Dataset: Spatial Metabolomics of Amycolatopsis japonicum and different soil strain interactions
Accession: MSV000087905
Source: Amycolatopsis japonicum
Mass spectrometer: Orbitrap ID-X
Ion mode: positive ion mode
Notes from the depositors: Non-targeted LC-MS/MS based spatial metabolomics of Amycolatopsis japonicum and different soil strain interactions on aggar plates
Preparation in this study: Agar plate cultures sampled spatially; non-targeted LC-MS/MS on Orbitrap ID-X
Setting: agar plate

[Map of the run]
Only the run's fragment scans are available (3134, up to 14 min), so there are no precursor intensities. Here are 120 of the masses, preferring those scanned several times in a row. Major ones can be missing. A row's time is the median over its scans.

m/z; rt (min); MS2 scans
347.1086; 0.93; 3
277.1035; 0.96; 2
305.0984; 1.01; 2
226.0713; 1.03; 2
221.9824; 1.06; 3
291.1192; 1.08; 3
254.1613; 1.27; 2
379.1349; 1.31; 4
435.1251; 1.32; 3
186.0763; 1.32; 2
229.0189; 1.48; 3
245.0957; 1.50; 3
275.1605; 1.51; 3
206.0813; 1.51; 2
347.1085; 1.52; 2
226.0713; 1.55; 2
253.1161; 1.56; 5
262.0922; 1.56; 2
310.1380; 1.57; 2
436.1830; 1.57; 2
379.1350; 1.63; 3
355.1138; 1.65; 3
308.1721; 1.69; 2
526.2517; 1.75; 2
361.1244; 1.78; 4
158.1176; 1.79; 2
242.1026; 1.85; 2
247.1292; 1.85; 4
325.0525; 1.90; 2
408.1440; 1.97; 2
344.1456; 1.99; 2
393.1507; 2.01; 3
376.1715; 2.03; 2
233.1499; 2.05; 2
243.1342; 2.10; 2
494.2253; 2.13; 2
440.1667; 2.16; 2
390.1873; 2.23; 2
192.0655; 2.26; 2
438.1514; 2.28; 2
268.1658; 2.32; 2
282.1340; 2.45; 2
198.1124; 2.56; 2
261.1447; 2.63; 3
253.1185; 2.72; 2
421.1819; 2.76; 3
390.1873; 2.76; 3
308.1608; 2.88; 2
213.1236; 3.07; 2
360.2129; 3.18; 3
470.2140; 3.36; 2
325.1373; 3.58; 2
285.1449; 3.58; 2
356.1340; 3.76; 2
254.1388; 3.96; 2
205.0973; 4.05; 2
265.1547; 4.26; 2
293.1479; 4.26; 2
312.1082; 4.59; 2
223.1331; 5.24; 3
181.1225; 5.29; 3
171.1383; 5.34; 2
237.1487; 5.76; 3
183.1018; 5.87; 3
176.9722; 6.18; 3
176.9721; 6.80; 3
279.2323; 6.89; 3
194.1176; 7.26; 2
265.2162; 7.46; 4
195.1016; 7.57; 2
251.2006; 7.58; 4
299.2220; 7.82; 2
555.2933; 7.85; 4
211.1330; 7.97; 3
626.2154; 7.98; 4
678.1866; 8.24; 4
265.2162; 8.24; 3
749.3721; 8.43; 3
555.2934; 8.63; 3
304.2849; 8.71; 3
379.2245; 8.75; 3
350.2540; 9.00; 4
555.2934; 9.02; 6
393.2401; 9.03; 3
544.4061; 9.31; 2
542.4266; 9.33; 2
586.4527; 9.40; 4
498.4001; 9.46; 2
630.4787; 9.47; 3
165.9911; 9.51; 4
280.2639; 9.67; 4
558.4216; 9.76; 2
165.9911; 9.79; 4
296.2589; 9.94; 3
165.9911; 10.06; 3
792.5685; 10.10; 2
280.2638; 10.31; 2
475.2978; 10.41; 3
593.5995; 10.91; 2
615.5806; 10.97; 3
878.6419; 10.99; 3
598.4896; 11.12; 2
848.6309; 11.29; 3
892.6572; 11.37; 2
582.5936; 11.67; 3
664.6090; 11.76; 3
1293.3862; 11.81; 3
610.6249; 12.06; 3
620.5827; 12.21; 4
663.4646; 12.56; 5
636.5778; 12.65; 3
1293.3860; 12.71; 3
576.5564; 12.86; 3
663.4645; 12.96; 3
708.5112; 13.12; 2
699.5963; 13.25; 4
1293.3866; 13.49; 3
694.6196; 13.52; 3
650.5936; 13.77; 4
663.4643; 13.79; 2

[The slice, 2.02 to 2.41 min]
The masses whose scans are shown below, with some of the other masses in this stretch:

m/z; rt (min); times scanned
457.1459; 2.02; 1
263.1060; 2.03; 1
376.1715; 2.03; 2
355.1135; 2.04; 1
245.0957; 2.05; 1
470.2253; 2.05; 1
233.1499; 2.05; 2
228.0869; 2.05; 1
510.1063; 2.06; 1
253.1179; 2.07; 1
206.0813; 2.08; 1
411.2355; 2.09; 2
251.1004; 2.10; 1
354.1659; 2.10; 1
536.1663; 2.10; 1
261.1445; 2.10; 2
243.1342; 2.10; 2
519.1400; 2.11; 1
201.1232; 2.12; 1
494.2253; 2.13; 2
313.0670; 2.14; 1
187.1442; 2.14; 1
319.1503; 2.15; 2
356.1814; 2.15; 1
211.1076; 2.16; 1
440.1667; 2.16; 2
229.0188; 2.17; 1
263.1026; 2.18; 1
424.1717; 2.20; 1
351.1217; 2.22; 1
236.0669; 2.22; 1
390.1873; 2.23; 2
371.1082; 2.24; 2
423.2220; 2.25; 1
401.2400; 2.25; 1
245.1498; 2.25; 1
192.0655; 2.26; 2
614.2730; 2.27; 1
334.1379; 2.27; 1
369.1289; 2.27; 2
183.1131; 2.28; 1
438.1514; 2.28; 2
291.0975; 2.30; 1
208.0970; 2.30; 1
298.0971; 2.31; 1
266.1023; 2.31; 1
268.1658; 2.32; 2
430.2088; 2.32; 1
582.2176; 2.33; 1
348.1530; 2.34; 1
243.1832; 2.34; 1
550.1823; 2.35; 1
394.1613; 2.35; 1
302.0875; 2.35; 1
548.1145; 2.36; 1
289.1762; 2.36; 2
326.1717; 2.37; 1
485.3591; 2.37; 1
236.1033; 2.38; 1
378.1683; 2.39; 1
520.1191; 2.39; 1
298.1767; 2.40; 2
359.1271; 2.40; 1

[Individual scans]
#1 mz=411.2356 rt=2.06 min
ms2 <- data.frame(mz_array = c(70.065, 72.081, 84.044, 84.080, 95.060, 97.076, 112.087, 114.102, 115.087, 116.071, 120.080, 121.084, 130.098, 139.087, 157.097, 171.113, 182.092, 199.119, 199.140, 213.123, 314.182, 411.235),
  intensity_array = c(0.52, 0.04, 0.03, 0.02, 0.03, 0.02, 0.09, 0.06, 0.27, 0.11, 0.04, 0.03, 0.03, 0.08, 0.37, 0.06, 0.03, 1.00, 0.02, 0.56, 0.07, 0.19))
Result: Likely formula C18H30N6O5 ([M+H]+, ion C18H31N6O5+).
Fragment ions: 70.065 = C4H8N+ | 112.087 = C5H10N3+ | 114.102 = C5H12N3+ | 115.087 = C5H11N2O+ | 116.071 = C5H10NO2+ | 120.080 = C8H10N+ | 139.087 = C7H11N2O+ | 157.097 = C7H13N2O2+ | 171.113 = C8H15N2O2+ | 199.119 = C8H15N4O2+ | 213.123 = C10H17N2O3+ | 314.182 = C13H24N5O4+ | 411.235 = precursor
Possible structures for C18H30N6O5 [M+H]+ (probability): CC(=O)NC(CCCNC(=N)N)C(=O)N1CCCC1C(=O)N1CCCC1C(=O)O (in silico), p=16% | none of these, p=84%

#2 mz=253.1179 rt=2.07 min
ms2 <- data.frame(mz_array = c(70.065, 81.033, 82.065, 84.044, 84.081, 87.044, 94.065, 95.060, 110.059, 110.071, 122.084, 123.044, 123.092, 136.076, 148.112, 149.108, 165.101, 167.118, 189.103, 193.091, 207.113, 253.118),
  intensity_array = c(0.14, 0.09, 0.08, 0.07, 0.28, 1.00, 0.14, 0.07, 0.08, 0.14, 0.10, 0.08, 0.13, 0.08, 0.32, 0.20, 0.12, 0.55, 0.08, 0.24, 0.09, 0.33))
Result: Ion formula probably C12H17N2O4+.
Fragment ions: 70.065 = C4H8N+ | 81.033 = C5H5O+ | 82.065 = C5H8N+ | 84.044 = C4H6NO+ | 84.081 = C5H10N+ | 87.044 = C4H7O2+ | 94.065 = C6H8N+ | 95.060 = C5H7N2+ | 110.059 = C6H8NO+ | 122.084 = C7H10N2+• | 123.044 = C7H7O2+ | 123.092 = C7H11N2+ | 136.076 = C8H10NO+ | 148.112 = C10H14N+ | 149.108 = C9H13N2+ | 167.118 = C9H15N2O+ | 189.103 = C11H13N2O+ | 207.113 = C11H15N2O2+ | 253.118 = precursor

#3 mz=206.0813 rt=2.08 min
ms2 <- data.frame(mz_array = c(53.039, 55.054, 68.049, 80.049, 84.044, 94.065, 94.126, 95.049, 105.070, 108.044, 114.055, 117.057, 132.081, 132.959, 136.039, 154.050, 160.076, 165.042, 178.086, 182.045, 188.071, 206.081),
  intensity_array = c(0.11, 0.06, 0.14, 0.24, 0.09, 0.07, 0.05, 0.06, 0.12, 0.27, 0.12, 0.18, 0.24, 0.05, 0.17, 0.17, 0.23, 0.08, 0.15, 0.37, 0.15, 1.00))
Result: Composition C11H12NO3+; not identified further.
Fragment ions: 53.039 = C4H5+ | 55.054 = C4H7+ | 68.049 = C4H6N+ | 80.049 = C5H6N+ | 84.044 = C4H6NO+ | 94.065 = C6H8N+ | 95.049 = C6H7O+ | 105.070 = C8H9+ | 108.044 = C6H6NO+ | 114.055 = C5H8NO2+ | 117.057 = C8H7N+• | 132.081 = C9H10N+ | 136.039 = C7H6NO2+ | 154.050 = C7H8NO3+ | 160.076 = C10H10NO+ | 165.042 = C8H7NO3+• | 178.086 = C10H12NO2+ | 188.071 = C11H10NO2+ | 206.081 = precursor

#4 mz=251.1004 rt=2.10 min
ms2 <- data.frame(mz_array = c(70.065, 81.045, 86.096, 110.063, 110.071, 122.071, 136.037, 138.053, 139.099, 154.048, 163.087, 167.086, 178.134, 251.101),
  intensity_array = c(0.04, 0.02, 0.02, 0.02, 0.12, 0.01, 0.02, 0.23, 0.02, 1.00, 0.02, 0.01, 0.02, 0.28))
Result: Likely formula C10H16N2O4 ([M+Na]+, ion C10H16N2NaO4+). Likely class: Carboxylic acids and derivatives.
Fragment ions: 70.065 = C4H8N+ | 138.053 = C5H9NNaO2+ | 154.048 = C5H9NNaO3+ | 251.101 = precursor
Possible structures for C10H16N2O4 [M+Na]+ (probability): 1-[(2S)-2-acetamidopropanoyl]pyrrolidine-2-carboxylic acid, CC(=O)NC(C)C(=O)N1CCCC1C(=O)O, p=11% | Hydroxyprolyl-Proline, O=C(O)C1CCCN1C(=O)C1CC(O)CN1, p=5% | none of these, p=84%

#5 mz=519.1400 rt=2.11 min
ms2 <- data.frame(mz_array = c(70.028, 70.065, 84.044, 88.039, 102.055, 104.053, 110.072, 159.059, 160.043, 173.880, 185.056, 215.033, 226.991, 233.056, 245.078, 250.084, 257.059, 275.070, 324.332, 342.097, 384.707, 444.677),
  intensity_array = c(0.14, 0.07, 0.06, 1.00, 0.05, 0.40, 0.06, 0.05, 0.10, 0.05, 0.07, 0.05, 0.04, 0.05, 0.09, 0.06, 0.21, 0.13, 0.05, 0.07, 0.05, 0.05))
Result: By mass alone: 88.039 C3H6NO2+, 84.044 C4H6NO+, 70.065 C4H8N+, 70.028 C3H4NO+.

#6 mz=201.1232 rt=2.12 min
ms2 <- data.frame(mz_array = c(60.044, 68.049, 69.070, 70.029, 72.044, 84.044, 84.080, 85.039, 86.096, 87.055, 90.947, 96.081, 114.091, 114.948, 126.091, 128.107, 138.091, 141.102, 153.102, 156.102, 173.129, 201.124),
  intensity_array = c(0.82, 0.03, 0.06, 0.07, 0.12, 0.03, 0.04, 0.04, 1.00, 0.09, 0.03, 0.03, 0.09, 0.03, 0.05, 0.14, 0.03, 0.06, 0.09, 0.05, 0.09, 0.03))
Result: Composition C9H17N2O3+; not identified further. Likely class: Carboxylic acids and derivatives.
Fragment ions: 60.044 = C2H6NO+ | 69.070 = C5H9+ | 70.029 = C3H4NO+ | 72.044 = C3H6NO+ | 85.039 = C3H5N2O+ | 86.096 = C5H12N+ | 87.055 = C3H7N2O+ | 114.091 = C6H12NO+ | 126.091 = C7H12NO+ | 128.107 = C7H14NO+ | 141.102 = C7H13N2O+ | 153.102 = C8H13N2O+ | 156.102 = C8H14NO2+ | 173.129 = C8H17N2O2+ | 201.124 = precursor

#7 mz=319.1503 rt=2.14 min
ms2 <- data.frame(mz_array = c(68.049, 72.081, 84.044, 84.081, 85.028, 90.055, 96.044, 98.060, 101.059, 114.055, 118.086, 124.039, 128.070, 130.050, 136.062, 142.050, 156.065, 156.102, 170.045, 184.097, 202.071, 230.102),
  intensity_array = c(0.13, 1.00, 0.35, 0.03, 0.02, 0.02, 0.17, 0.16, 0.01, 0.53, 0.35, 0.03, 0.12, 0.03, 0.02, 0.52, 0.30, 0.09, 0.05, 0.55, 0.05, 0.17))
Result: Likely formula C13H22N2O7 ([M+H]+, ion C13H23N2O7+).
Fragment ions: 68.049 = C4H6N+ | 72.081 = C4H10N+ | 84.044 = C4H6NO+ | 96.044 = C5H6NO+ | 98.060 = C5H8NO+ | 114.055 = C5H8NO2+ | 118.086 = C5H12NO2+ | 128.070 = C6H10NO2+ | 142.050 = C6H8NO3+ | 156.065 = C7H10NO3+ | 156.102 = C8H14NO2+ | 170.045 = C7H8NO4+ | 184.097 = C9H14NO3+ | 202.071 = C8H12NO5+ | 230.102 = C10H16NO5+

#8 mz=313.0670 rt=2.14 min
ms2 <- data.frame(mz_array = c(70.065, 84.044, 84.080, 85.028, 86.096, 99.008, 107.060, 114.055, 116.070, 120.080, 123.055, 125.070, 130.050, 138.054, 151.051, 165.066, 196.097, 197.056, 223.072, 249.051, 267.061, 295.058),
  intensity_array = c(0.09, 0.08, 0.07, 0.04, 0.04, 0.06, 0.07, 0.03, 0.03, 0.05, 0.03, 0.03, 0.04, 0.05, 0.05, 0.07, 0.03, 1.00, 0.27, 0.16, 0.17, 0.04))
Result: Likely formula C12H12N2O8 ([M+H]+, ion C12H13N2O8+).
Fragment ions: 70.065 = C4H8N+ | 84.044 = C4H6NO+ | 85.028 = C4H5O2+ | 99.008 = C4H3O3+ | 107.060 = C6H7N2+ | 120.080 = C8H10N+ | 130.050 = C5H8NO3+ | 138.054 = C7H8NO2+ | 151.051 = C7H7N2O2+ | 165.066 = C8H9N2O2+ | 197.056 = C8H9N2O4+ | 223.072 = C10H11N2O4+ | 249.051 = C11H9N2O5+ | 267.061 = C11H11N2O6+
Possible structures for C12H12N2O8 [M+H]+ (probability): O=C(O)CC(N=CC=C1C=C(C(=O)O)NC1C(=O)O)C(=O)O (in silico), p=13% | 2-[3,5,6-tris(carboxymethyl)pyrazin-2-yl]acetic acid, O=C(O)Cc1nc(CC(=O)O)c(CC(=O)O)nc1CC(=O)O, p=7% | O=C(O)C1=CC(=CC=NC(C(=O)O)C(=O)O)CC(C(=O)O)N1 (in silico), p=4% | none of these, p=76%

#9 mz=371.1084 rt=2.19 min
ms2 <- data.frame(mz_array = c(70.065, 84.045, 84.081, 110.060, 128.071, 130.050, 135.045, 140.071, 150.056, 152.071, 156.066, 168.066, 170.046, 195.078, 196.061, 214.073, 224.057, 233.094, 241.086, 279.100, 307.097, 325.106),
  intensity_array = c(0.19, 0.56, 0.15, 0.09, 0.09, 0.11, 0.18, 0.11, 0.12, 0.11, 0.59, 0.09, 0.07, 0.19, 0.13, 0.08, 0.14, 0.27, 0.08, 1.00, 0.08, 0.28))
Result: By mass alone: 152.071 C8H10NO2+, 130.050 C5H8NO3+, 128.071 C6H10NO2+, 110.060 C6H8NO+, 84.081 C5H10N+, 84.045 C4H6NO+, 70.065 C4H8N+.

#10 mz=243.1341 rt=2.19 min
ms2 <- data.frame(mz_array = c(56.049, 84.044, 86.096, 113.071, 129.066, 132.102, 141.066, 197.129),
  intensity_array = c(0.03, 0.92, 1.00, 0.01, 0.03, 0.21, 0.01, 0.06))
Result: Composition C11H19N2O4+; not identified further. Likely class: Carboxylic acids and derivatives.
Fragment ions: 84.044 = C4H6NO+ | 86.096 = C5H12N+ | 132.102 = C6H14NO2+ | 197.129 = C10H17N2O2+

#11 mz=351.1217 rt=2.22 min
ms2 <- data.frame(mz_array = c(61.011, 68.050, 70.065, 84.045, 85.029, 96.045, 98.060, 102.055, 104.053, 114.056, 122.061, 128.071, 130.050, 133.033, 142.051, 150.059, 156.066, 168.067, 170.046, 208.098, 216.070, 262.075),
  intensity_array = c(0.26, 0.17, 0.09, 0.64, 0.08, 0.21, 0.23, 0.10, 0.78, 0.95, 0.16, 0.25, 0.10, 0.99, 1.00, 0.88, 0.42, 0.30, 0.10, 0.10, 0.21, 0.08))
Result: By mass alone: 130.050 C5H8NO3+, 128.071 C6H10NO2+, 102.055 C4H8NO2+, 98.060 C5H8NO+, 96.045 C5H6NO+, 85.029 C4H5O2+, 84.045 C4H6NO+, 70.065 C4H8N+, 68.050 C4H6N+.

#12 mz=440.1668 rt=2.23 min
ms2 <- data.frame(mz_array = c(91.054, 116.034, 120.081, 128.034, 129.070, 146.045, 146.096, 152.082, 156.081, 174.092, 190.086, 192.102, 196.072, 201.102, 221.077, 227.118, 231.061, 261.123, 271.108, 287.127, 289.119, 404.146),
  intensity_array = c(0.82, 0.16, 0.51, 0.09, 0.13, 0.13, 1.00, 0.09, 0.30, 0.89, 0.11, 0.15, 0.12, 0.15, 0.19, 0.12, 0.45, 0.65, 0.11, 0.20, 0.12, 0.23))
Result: Likely formula C19H25N3O9 ([M+H]+, ion C19H26N3O9+).
Fragment ions: 91.054 = C7H7+ | 116.034 = C4H6NO3+ | 120.081 = C8H10N+ | 128.034 = C5H6NO3+ | 129.070 = C10H9+ | 146.045 = C5H8NO4+ | 146.096 = C10H12N+ | 152.082 = C7H10N3O+ | 156.081 = C11H10N+ | 174.092 = C11H12NO+ | 190.086 = C11H12NO2+ | 192.102 = C11H14NO2+ | 196.072 = C8H10N3O3+ | 201.102 = C12H13N2O+ | 221.077 = C7H13N2O6+ | 227.118 = C14H15N2O+ | 231.061 = C8H11N2O6+ | 261.123 = C14H17N2O3+ | 271.108 = C15H15N2O3+ | 287.127 = C17H19O4+ | 289.119 = C15H17N2O4+ | 404.146 = C19H22N3O7+

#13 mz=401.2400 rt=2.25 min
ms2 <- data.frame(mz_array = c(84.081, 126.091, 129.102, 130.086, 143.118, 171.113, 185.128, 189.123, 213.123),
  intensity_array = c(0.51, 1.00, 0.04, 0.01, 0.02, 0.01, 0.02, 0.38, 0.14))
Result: Likely formula C18H32N4O6 ([M+H]+, ion C18H33N4O6+). Likely class: Carboxylic acids and derivatives.
Fragment ions: 84.081 = C5H10N+ | 126.091 = C7H12NO+ | 189.123 = C8H17N2O3+ | 213.123 = C10H17N2O3+
Possible structures for C18H32N4O6 [M+H]+ (probability): CC(=O)NCCCCC(NC(=O)C(CCCCNC(C)=O)NC(C)=O)C(=O)O, p=43% | none of these, p=57%

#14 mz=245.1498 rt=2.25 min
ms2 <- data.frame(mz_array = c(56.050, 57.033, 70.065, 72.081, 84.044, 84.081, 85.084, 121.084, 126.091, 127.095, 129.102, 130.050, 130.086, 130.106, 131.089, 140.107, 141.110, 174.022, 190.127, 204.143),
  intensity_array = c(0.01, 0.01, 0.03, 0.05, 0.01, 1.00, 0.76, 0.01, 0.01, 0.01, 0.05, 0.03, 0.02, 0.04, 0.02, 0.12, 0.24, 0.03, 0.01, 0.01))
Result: Likely formula C11H20N2O4 ([M+H]+, ion C11H21N2O4+). Likely class: Carboxylic acids and derivatives.
Fragment ions: 72.081 = C4H10N+ | 84.081 = C5H10N+ | 129.102 = C6H13N2O+ | 140.107 = C8H14NO+

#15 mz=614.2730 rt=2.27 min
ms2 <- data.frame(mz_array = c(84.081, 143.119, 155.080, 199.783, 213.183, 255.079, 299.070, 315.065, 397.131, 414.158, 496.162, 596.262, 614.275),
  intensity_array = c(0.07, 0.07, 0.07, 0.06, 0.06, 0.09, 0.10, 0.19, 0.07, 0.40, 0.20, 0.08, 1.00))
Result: Losses from the precursor: H2O to 596.262. By mass alone: 84.081 C5H10N+.

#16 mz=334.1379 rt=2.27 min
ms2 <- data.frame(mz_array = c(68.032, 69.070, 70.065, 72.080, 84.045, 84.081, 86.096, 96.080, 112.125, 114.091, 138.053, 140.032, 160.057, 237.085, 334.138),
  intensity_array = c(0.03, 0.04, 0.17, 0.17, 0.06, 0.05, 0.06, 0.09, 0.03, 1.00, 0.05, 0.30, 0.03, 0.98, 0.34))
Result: Likely formula C14H21N3O5 ([M+Na]+, ion C14H21N3NaO5+). Likely class: Polypeptides. A better scan would help confirm this.
Fragment ions: 69.070 = C5H9+ | 70.065 = C4H8N+ | 72.080 = C4H10N+ | 84.045 = C4H6NO+ | 84.081 = C5H10N+ | 86.096 = C5H12N+ | 96.080 = C6H10N+ | 114.091 = C6H12NO+ | 138.053 = C5H9NNaO2+ | 140.032 = C4H7NNaO3+ | 237.085 = C9H14N2NaO4+ | 334.138 = precursor
Possible structures for C14H21N3O5 [M+Na]+ (probability): CC(=O)NCC(=O)N1CCCC1C(=O)N1CCCC1C(=O)O (in silico), p=14% | CC(NC=O)C(=O)N1CCCC1C(=O)N1CCCC1C(=O)O (in silico), p=4% | none of these, p=82%

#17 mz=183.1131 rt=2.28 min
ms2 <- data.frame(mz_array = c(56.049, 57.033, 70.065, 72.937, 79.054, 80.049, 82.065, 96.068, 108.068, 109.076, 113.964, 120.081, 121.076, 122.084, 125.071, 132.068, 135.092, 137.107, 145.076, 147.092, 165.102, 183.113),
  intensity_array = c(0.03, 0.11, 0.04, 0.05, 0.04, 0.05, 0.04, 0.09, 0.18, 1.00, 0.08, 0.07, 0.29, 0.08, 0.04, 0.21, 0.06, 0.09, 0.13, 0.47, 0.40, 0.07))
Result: Likely formula C9H14N2O2 ([M+H]+, ion C9H15N2O2+).
Fragment ions: 57.033 = C3H5O+ | 80.049 = C5H6N+ | 82.065 = C5H8N+ | 108.068 = C6H8N2+• | 109.076 = C6H9N2+ | 120.081 = C8H10N+ | 121.076 = C7H9N2+ | 132.068 = C8H8N2+• | 135.092 = C8H11N2+ | 137.107 = C8H13N2+ | 147.092 = C9H11N2+ | 165.102 = C9H13N2O+ | 183.113 = precursor

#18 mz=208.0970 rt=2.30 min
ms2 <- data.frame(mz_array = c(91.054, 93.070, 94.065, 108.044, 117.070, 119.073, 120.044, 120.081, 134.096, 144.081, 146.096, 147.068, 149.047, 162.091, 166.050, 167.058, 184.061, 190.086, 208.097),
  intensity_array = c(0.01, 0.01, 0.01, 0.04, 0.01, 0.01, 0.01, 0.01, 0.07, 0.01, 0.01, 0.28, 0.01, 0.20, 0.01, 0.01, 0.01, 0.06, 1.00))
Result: Likely formula C11H13NO3 ([M+H]+, ion C11H14NO3+).
Fragment ions: 108.044 = C6H6NO+ | 120.081 = C8H10N+ | 134.096 = C9H12N+ | 144.081 = C10H10N+ | 146.096 = C10H12N+ | 147.068 = C9H9NO+• | 162.091 = C10H12NO+ | 190.086 = C11H12NO2+ | 208.097 = precursor

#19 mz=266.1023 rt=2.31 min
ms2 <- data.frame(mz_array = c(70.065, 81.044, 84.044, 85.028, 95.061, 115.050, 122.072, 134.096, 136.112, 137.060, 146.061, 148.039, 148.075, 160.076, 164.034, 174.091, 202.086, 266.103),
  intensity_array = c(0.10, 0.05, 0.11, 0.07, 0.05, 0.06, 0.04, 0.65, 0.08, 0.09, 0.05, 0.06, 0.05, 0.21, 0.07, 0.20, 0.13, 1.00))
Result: Ion formula probably C13H16NO5+.
Fragment ions: 70.065 = C4H8N+ | 84.044 = C4H6NO+ | 85.028 = C4H5O2+ | 134.096 = C9H12N+ | 136.112 = C9H14N+ | 137.060 = C8H9O2+ | 146.061 = C9H8NO+ | 148.039 = C8H6NO2+ | 148.075 = C9H10NO+ | 160.076 = C10H10NO+ | 164.034 = C8H6NO3+ | 174.091 = C11H12NO+ | 202.086 = C12H12NO2+ | 266.103 = precursor
Possible structures for C13H15NO5 [M+H]+ (probability): O=C(O)CC1C(C(=O)O)NCC1c1ccccc1O, p=16% | Cc1ccc(N2CCOC(C(O)C(=O)O)C2=O)cc1, p=7% | CCC1C(=O)OCc2c1cc(C(=O)OC)n(C)c2=O, p=6% | none of these, p=71%

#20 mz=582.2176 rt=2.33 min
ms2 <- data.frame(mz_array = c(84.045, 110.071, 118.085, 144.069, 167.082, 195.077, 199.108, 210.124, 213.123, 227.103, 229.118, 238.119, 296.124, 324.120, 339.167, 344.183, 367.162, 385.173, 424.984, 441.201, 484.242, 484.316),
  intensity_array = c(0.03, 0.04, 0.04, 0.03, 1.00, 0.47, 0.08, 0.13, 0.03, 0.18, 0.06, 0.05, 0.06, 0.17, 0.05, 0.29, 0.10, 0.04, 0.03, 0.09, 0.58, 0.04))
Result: Likely formula C21H36N5O12P ([M+H]+, ion C21H37N5O12P+).
Fragment ions: 167.082 = C8H11N2O2+ | 195.077 = C9H11N2O3+ | 199.108 = C9H15N2O3+ | 210.124 = C10H16N3O2+ | 227.103 = C10H15N2O4+ | 229.118 = C10H17N2O4+ | 238.119 = C11H16N3O3+ | 296.124 = C13H18N3O5+

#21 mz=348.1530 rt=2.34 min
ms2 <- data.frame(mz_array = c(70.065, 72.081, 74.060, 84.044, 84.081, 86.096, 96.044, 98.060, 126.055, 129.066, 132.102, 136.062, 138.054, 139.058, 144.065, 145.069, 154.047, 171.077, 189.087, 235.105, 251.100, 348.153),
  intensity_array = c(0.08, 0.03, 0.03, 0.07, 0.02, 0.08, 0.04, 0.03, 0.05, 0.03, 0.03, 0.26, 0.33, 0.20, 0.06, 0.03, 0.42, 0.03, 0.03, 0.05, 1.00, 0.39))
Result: Likely formula C15H23N3O5 ([M+Na]+, ion C15H23N3NaO5+).
Fragment ions: 70.065 = C4H8N+ | 84.044 = C4H6NO+ | 86.096 = C5H12N+ | 126.055 = C6H8NO2+ | 144.065 = C6H10NO3+ | 154.047 = C5H9NNaO3+ | 235.105 = C10H16N2NaO3+ | 251.100 = C10H16N2NaO4+ | 348.153 = precursor
Possible structures for C15H23N3O5 [M+Na]+ (probability): O=C(O)C1CCCN1C(=O)C1CCCN1C(=O)C1CC(O)CN1, p=17% | CC(=O)NC(C)C(=O)N1CCCC1C(=O)N1CCCC1C(=O)O (in silico), p=5% | none of these, p=78%

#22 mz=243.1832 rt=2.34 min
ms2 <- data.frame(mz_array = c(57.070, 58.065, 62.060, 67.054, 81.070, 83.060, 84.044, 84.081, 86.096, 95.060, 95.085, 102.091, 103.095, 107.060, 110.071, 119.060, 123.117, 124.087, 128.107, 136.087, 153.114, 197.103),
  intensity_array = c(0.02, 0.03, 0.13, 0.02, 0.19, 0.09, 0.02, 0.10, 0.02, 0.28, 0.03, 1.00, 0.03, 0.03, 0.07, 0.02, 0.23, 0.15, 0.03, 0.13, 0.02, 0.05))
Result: By mass alone: 124.087 C6H10N3+, 123.117 C9H15+, 110.071 C5H8N3+, 102.091 C5H12NO+, 95.060 C5H7N2+, 84.081 C5H10N+, 83.060 C4H7N2+, 81.070 C6H9+, 62.060 C2H8NO+.

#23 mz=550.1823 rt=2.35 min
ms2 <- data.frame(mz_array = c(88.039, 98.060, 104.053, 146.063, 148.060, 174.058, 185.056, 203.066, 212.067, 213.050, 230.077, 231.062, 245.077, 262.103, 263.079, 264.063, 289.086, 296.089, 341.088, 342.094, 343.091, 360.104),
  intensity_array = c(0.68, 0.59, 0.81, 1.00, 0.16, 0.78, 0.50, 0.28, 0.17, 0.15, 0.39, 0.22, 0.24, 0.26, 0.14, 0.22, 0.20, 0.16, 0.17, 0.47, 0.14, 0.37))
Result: Likely formula C20H31N5O11S ([M+H]+, ion C20H32N5O11S+). Likely class: Carboxylic acids and derivatives.
Fragment ions: 88.039 = C3H6NO2+ | 98.060 = C5H8NO+ | 104.053 = C4H10NS+ | 146.063 = C6H12NOS+ | 148.060 = C5H10NO4+ | 174.058 = C7H12NO2S+ | 185.056 = C7H9N2O4+ | 203.066 = C7H11N2O5+ | 212.067 = C8H10N3O4+ | 213.050 = C8H9N2O5+ | 230.077 = C8H12N3O5+ | 231.062 = C8H11N2O6+ | 245.077 = C9H13N2O6+ | 262.103 = C9H16N3O6+ | 296.089 = C12H14N3O6+ | 342.094 = C13H16N3O8+ | 343.091 = C9H19N4O8S+ | 360.104 = C13H18N3O9+
Possible structures for C20H31N5O11S [M+H]+ (probability): CSCCC(NC(C)=O)C(=O)NC(CC(=O)O)C(=O)NC(CC(N)=O)C(=O)NC(CCC(=O)O)C(=O)O (in silico), p=12% | none of these, p=88%

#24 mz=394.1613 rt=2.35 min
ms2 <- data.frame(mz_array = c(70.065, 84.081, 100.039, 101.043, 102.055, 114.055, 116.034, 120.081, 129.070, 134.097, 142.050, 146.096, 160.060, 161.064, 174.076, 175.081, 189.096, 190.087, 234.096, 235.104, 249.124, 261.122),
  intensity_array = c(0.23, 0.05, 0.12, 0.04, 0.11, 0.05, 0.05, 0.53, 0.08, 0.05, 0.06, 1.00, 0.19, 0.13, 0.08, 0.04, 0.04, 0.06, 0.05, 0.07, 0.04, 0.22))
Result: Ion formula probably C18H24N3O7+.
Fragment ions: 70.065 = C4H8N+ | 84.081 = C5H10N+ | 100.039 = C4H6NO2+ | 102.055 = C4H8NO2+ | 114.055 = C5H8NO2+ | 116.034 = C4H6NO3+ | 120.081 = C8H10N+ | 129.070 = C10H9+ | 134.097 = C9H12N+ | 142.050 = C6H8NO3+ | 146.096 = C10H12N+ | 160.060 = C6H10NO4+ | 174.076 = C7H12NO4+ | 190.087 = C11H12NO2+ | 234.096 = C9H16NO6+

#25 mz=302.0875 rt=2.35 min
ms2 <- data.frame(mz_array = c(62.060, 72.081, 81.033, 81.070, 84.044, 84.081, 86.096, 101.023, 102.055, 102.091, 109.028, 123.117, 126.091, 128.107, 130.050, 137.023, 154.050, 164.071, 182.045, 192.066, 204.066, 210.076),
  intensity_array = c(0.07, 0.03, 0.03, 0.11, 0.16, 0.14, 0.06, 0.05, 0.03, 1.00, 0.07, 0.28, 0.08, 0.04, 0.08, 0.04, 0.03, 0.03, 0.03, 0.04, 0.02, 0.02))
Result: Likely formula C12H15NO8 ([M+H]+, ion C12H16NO8+). Likely class: Carboxylic acids and derivatives.
Fragment ions: 62.060 = C2H8NO+ | 81.070 = C6H9+ | 84.044 = C4H6NO+ | 84.081 = C5H10N+ | 86.096 = C5H12N+ | 101.023 = C4H5O3+ | 102.091 = C5H12NO+ | 109.028 = C6H5O2+ | 123.117 = C9H15+ | 126.091 = C7H12NO+ | 130.050 = C5H8NO3+ | 137.023 = C7H5O3+

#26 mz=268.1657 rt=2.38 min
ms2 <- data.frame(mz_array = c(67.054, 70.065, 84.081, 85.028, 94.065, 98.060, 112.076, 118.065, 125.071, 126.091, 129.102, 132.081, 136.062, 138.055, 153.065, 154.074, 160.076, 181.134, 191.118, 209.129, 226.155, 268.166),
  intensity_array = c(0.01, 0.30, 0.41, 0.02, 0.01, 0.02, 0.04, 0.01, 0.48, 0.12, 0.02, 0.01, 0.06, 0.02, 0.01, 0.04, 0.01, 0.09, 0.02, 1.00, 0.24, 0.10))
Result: Likely formula C13H21N3O3 ([M+H]+, ion C13H22N3O3+). Likely class: Carboxylic acids and derivatives.
Fragment ions: 70.065 = C4H8N+ | 84.081 = C5H10N+ | 112.076 = C6H10NO+ | 125.071 = C6H9N2O+ | 126.091 = C7H12NO+ | 181.134 = C10H17N2O+ | 209.129 = C11H17N2O2+ | 226.155 = C11H20N3O2+ | 268.166 = precursor
Possible structures for C13H21N3O3 [M+H]+ (probability): CC(=O)NCCCCC1NC(=O)C2CCCN2C1=O (in silico), p=21% | none of these, p=79%

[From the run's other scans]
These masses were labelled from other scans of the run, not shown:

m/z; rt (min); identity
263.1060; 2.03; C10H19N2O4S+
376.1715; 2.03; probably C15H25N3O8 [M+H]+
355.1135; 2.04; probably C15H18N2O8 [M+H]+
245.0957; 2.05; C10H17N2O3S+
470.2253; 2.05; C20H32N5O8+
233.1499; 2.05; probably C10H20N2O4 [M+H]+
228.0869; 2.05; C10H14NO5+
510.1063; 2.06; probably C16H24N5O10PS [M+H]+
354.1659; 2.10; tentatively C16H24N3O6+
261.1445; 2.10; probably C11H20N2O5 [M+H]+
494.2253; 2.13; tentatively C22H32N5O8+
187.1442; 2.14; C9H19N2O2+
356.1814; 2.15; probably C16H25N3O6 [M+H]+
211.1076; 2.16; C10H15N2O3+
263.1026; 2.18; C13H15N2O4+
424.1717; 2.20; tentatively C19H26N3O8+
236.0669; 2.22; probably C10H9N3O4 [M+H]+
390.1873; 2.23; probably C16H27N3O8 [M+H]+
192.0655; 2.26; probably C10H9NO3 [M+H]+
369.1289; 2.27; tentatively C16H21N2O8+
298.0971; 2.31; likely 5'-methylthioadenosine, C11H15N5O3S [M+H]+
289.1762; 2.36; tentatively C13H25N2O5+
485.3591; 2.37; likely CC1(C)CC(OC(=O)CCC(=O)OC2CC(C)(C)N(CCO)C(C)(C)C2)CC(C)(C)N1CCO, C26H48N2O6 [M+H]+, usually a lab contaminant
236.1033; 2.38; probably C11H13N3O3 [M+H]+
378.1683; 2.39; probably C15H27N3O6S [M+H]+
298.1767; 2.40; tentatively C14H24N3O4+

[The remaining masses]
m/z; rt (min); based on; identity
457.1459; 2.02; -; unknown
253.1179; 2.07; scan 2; tentatively C12H17N2O4+
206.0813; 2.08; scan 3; C11H12NO3+
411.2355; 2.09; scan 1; probably C18H30N6O5 [M+H]+
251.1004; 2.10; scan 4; probably C10H16N2O4 [M+Na]+
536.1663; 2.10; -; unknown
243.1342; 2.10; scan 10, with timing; probably [M+H-H2O]+ of the molecule that gives 261.1445 (C11H20N2O5)
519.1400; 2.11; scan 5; unknown
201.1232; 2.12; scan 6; C9H17N2O3+
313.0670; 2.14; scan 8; probably C12H12N2O8 [M+H]+
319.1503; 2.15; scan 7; probably C13H22N2O7 [M+H]+
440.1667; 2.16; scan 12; probably C19H25N3O9 [M+H]+
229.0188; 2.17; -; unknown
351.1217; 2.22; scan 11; unknown
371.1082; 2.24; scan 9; unknown
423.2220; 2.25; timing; probably [M+Na]+ of the molecule that gives 401.2400 (C18H32N4O6)
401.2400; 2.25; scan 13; probably C18H32N4O6 [M+H]+
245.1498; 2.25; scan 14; probably C11H20N2O4 [M+H]+
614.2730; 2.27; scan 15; unknown
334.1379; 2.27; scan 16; probably C14H21N3O5 [M+Na]+
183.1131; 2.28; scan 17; probably C9H14N2O2 [M+H]+
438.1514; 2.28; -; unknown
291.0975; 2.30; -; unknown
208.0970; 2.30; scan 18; probably C11H13NO3 [M+H]+
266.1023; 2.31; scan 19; tentatively C13H16NO5+
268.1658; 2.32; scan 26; probably C13H21N3O3 [M+H]+
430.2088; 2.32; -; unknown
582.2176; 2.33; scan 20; probably C21H36N5O12P [M+H]+
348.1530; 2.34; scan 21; probably C15H23N3O5 [M+Na]+
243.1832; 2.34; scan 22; unknown
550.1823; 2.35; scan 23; probably C20H31N5O11S [M+H]+
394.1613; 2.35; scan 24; tentatively C18H24N3O7+
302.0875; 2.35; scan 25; probably C12H15NO8 [M+H]+
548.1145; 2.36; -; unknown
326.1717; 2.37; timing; probably [M+H]+ of the molecule that gives 348.1530 (C15H23N3O5)
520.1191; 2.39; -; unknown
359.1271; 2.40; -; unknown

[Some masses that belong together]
- At 2.10 min, 2 masses probably come from one molecule, C11H20N2O5: 261.1445 [M+H]+ and 243.1342 [M+H-H2O]+.
- At 2.25 min, 2 masses probably come from one molecule, C18H32N4O6: 401.2400 [M+H]+ and 423.2220 [M+Na]+.
- At 2.34 min, 2 masses probably come from one molecule, C15H23N3O5: 348.1530 [M+Na]+ and 326.1717 [M+H]+.